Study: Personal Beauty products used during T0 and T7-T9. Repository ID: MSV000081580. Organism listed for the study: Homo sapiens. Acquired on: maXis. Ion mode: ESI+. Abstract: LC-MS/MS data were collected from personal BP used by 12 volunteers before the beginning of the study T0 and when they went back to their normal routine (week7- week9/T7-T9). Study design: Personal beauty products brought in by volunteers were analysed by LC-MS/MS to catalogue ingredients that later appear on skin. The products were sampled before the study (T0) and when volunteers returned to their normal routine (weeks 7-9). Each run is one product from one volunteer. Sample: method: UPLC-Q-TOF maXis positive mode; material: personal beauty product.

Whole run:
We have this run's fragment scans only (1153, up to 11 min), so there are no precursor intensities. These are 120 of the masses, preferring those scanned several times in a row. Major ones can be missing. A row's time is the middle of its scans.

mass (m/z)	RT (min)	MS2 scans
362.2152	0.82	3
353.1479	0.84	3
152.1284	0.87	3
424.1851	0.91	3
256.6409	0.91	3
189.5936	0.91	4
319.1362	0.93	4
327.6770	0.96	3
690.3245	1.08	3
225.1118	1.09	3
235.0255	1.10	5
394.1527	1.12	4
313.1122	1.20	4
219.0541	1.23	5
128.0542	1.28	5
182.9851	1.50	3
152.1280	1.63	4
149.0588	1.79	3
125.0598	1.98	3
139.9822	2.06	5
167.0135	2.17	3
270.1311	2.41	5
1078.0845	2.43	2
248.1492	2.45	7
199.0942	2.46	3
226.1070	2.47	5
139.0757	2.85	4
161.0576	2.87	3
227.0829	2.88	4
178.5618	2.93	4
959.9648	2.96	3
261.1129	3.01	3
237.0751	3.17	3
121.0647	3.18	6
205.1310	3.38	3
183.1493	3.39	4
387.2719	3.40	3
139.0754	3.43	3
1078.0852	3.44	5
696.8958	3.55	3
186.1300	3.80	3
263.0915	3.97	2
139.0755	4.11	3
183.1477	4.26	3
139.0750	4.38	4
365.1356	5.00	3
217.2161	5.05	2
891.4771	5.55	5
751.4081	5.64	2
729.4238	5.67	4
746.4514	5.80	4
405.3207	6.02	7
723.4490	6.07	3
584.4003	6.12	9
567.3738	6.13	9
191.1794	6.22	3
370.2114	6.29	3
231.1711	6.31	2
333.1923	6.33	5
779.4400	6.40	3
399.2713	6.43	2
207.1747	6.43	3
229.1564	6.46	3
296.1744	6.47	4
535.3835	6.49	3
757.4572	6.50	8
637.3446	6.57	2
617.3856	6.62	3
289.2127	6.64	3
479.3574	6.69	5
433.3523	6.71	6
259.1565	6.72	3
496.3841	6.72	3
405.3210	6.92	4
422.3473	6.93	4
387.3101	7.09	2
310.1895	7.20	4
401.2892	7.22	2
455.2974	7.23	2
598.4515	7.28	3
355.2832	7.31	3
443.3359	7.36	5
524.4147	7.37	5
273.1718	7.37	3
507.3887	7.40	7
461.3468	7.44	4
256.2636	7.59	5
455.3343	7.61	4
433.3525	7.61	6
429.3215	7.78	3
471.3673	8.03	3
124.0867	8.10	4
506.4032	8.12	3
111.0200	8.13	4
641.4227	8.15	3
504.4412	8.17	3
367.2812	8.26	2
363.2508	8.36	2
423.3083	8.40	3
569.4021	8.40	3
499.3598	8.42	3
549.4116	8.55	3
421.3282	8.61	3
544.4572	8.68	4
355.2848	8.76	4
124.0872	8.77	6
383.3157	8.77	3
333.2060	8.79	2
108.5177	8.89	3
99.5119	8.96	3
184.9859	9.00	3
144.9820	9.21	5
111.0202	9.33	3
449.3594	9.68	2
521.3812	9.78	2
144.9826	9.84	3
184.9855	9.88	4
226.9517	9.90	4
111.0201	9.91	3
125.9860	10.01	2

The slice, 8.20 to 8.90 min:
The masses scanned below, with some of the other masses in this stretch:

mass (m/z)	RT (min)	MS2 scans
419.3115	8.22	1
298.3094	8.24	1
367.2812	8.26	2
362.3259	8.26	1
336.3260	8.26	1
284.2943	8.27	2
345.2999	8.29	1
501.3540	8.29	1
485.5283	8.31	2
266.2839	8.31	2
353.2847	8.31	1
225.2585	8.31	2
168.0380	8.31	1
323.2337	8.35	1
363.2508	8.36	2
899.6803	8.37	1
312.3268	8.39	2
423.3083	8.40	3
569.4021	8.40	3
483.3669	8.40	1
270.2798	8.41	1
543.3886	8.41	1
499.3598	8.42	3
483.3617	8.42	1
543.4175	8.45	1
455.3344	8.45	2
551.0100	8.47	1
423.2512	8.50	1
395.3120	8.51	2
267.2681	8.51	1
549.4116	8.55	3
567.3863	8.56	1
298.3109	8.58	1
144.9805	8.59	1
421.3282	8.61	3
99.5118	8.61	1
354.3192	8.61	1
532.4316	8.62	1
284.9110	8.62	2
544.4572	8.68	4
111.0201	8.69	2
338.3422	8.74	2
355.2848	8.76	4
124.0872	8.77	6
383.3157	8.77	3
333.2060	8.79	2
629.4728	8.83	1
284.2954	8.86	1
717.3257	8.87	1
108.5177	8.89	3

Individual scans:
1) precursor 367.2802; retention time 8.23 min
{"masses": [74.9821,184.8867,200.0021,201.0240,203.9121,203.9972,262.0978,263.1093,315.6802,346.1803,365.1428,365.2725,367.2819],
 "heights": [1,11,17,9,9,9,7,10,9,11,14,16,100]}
Best ion formula, uncertain: C20H40NaO4+. Another ion of the same compound would help confirm this.

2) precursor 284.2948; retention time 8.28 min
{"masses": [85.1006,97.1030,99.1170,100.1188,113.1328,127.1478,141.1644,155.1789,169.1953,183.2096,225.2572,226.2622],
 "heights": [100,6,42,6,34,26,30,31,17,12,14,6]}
Composition C18H38NO+; not identified further.

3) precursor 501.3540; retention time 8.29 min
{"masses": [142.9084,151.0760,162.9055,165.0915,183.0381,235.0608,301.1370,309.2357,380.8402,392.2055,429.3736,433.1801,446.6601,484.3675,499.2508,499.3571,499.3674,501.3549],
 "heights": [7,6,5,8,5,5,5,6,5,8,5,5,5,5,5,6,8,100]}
Best ion formula, uncertain: C26H54KO6+. Another ion of the same compound would help confirm this.

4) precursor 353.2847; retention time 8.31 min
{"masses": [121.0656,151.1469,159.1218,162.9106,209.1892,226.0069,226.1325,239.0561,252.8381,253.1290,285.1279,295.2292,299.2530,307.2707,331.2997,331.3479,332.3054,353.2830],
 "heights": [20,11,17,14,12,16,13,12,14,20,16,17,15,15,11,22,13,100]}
Losses from the precursor: 3 H2O to 299.2530. Fragments with one fitting formula: 121.0656 C8H9O+.

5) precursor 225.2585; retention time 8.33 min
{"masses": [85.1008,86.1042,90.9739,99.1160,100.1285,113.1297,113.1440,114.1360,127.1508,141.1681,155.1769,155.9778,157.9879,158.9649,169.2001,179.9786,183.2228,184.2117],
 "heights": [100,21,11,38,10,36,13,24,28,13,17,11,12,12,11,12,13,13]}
Composition C16H33+; not identified further. This scan alone may not settle the call. Much of the strong signal is not assigned to this ion.

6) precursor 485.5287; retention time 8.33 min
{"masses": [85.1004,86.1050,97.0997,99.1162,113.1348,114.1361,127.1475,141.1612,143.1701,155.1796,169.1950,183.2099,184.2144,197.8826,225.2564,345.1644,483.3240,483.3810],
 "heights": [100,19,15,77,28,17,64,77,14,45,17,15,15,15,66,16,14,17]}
Fragments with one fitting formula: 169.1950 C12H25+, 155.1796 C11H23+, 127.1475 C9H19+, 99.1162 C7H15+, 85.1004 C6H13+.

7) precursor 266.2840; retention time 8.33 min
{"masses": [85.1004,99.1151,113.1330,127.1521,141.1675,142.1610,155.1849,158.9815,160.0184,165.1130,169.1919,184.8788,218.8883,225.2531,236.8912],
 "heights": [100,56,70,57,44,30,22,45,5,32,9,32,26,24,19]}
Best ion formula, uncertain: C18H36N+. Much of the strong signal is not assigned to this ion.

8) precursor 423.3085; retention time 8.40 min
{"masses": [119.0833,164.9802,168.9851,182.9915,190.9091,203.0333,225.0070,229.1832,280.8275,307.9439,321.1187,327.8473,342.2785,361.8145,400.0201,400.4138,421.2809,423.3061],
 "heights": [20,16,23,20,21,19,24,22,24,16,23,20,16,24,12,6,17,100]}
Composition C23H44NaO5+; not identified further. Another ion of the same compound would help confirm this. Much of the strong signal is not assigned to this ion.

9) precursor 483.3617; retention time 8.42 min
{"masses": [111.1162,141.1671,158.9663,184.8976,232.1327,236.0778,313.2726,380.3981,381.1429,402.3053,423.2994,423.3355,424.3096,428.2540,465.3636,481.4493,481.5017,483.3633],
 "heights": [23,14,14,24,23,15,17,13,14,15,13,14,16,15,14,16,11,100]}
Best ion formula, uncertain: C26H52NaO6+. Another ion of the same compound would help confirm this. Much of the strong signal is not assigned to this ion.

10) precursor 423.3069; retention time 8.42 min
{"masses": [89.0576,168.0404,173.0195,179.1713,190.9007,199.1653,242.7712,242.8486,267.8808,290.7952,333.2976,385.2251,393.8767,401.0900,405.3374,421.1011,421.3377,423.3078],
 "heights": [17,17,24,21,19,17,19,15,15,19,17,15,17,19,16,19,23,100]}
Best ion formula, uncertain: C23H44NaO5+. Another ion of the same compound would help confirm this. Much of the strong signal is not assigned to this ion.

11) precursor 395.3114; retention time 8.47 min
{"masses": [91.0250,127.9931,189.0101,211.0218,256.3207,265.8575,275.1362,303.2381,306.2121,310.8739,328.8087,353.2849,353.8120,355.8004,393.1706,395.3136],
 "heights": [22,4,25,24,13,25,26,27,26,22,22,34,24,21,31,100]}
Best ion formula, uncertain: C22H44NaO4+. Another ion of the same compound would help confirm this. Much of the strong signal is not assigned to this ion.

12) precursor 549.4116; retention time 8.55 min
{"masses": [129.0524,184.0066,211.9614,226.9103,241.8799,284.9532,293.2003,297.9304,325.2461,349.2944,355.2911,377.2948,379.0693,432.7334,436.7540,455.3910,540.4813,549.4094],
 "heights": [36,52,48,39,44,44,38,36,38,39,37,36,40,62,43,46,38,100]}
No annotation.

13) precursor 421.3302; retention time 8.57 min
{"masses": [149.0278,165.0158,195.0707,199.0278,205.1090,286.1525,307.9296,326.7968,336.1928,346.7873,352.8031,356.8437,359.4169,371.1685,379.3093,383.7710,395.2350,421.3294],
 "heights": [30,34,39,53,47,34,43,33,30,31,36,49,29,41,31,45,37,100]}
Best ion formula, uncertain: C24H46NaO4+. Another ion of the same compound would help confirm this. Much of the strong signal is not assigned to this ion.

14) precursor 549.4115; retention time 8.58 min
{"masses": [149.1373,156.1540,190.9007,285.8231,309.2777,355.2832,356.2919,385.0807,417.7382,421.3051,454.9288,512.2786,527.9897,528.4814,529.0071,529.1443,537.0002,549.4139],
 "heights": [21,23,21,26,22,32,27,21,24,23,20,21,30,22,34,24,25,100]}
Composition C31H58NaO6+; not identified further. Another ion of the same compound would help confirm this. Much of the strong signal is not assigned to this ion.

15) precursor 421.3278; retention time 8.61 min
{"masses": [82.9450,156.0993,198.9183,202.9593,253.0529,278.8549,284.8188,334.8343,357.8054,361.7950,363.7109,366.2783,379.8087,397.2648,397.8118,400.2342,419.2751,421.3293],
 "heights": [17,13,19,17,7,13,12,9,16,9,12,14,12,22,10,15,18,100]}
Best ion formula, uncertain: C24H46NaO4+. Another ion of the same compound would help confirm this. Much of the strong signal is not assigned to this ion.

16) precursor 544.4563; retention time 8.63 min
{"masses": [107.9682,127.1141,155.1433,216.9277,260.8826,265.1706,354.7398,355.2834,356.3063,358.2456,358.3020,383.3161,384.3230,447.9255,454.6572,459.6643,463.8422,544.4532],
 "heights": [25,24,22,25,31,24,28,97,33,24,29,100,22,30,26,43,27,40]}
Best ion formula, uncertain: C31H62NO6+.

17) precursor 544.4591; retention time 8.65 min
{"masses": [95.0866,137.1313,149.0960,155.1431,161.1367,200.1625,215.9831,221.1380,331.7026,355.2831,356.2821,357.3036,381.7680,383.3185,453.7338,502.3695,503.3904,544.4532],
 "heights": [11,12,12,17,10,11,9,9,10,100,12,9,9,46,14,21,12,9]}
Assigned ions: 383.3185 C23H43O4+, 355.2831 C21H39O4+, 155.1431 C10H19O+, 137.1313 C10H17+. C31H62NO6+; most likely C31H58O6 as [M+NH4]+. No structure assigned. Likely class: Glycerolipids.

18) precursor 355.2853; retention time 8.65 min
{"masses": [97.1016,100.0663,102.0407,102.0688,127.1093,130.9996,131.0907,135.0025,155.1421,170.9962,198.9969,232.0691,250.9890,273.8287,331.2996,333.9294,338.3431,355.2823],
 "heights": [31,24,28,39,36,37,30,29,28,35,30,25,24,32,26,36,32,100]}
Peaks explained: 155.1421 C10H19O+, 97.1016 C7H13+. Best ion formula, uncertain: C21H39O4+. Possibly formed in the source. Much of the strong signal is not assigned to this ion.

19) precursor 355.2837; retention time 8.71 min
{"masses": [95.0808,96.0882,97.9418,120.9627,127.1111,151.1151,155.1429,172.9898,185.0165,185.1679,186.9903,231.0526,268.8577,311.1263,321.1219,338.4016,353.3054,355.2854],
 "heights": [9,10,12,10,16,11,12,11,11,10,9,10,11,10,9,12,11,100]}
Best ion formula, uncertain: C21H39O4+. Possibly formed in the source.

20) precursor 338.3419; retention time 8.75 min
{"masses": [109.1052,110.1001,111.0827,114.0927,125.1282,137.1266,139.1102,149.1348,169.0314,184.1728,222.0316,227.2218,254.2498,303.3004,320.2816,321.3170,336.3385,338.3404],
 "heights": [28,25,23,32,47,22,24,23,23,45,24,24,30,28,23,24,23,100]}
Best ion formula, uncertain: C22H44NO+.

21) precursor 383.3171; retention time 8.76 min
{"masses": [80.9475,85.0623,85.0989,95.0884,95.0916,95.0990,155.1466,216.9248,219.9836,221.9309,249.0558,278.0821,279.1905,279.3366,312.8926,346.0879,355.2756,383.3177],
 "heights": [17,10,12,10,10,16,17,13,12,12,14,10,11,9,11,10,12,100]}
Composition C23H43O4+; not identified further. Possibly formed in the source. Much of the strong signal is not assigned to this ion.

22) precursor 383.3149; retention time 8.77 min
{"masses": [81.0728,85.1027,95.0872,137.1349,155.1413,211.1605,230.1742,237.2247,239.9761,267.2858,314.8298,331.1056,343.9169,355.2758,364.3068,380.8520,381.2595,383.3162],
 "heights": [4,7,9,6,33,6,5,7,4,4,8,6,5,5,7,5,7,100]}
Composition C23H43O4+; not identified further. Possibly formed in the source.

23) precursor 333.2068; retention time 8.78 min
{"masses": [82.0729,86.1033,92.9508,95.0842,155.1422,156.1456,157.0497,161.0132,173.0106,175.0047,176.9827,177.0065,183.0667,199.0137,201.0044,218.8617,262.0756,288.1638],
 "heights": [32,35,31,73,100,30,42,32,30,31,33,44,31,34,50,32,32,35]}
Fragment formulas: 157.0497 C7H9O4+, 155.1422 C10H19O+, 95.0842 C7H11+. Best ion formula, uncertain: C20H29O4+. Much of the strong signal is not assigned to this ion.

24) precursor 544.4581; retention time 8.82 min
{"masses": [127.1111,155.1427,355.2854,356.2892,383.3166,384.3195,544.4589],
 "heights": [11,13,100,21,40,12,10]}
C31H62NO6+; most likely C31H58O6 as [M+NH4]+. No structure assigned. Likely class: Glycerolipids.

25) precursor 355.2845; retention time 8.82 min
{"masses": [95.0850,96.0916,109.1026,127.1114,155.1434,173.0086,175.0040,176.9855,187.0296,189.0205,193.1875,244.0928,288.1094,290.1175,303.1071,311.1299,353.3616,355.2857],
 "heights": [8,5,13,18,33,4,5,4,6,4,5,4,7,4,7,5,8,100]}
Best ion formula, uncertain: C21H39O4+. Possibly formed in the source.

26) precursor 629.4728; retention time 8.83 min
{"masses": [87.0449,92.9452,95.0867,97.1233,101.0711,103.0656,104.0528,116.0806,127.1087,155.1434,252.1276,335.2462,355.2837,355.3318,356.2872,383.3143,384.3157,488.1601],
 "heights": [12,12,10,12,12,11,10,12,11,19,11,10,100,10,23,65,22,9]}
Fragments with one fitting formula: 116.0806 C4H10N3O+, 101.0711 C4H9N2O+, 95.0867 C7H11+, 87.0449 C4H7O2+.

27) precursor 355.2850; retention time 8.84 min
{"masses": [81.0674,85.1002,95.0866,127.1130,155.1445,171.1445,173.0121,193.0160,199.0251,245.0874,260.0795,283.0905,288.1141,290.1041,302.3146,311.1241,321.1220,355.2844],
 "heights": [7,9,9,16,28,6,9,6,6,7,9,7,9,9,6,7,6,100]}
Best ion formula, uncertain: C21H39O4+. Possibly formed in the source.

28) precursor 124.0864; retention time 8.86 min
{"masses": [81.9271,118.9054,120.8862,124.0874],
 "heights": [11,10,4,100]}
Composition C6H10N3+; not identified further. This scan alone may not settle the call.

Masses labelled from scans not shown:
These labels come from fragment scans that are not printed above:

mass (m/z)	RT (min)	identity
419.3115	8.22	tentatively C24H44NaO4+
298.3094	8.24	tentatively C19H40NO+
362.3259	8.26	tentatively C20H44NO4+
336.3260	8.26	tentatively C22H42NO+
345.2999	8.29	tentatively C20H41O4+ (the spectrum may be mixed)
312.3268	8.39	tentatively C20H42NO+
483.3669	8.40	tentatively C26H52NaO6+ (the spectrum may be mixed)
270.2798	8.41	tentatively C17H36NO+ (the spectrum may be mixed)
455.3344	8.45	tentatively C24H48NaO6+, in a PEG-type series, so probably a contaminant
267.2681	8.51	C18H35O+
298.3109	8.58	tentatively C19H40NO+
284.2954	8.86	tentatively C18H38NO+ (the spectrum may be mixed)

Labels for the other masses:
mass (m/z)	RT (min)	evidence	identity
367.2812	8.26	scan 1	tentatively C20H40NaO4+, in a PEG-type series, so probably a contaminant
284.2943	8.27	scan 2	C18H38NO+
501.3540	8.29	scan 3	tentatively C26H54KO6+
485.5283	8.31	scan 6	unknown
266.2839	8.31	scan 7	tentatively C18H36N+ (the spectrum may be mixed)
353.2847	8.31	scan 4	unknown
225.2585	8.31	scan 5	probably C16H33+ (the spectrum may be mixed)
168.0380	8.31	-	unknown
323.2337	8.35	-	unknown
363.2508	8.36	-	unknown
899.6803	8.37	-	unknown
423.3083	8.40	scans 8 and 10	probably C23H44NaO5+ (the spectrum may be mixed)
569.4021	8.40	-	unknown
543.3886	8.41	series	probably an ethoxylated polymer, in a series with steps of C2H4O
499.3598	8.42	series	probably an ethoxylated polymer, in a series with steps of C2H4O
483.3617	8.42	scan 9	tentatively C26H52NaO6+ (the spectrum may be mixed)
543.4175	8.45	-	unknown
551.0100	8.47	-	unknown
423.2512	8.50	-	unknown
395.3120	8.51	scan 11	tentatively C22H44NaO4+ (the spectrum may be mixed)
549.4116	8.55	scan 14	probably C31H58NaO6+ (the spectrum may be mixed)
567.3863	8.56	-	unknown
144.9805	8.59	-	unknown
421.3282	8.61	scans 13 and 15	tentatively C24H46NaO4+ (the spectrum may be mixed)
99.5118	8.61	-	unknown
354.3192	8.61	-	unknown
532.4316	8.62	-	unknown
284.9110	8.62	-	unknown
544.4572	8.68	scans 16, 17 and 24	probably C31H58O6 [M+NH4]+
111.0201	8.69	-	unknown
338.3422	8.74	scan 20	tentatively C22H44NO+
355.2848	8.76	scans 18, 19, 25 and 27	tentatively C21H39O4+ (the spectrum may be mixed)
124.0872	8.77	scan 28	probably C6H10N3+
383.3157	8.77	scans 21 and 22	probably C23H43O4+ (the spectrum may be mixed)
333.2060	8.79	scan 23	tentatively C20H29O4+ (the spectrum may be mixed)
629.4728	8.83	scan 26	unknown
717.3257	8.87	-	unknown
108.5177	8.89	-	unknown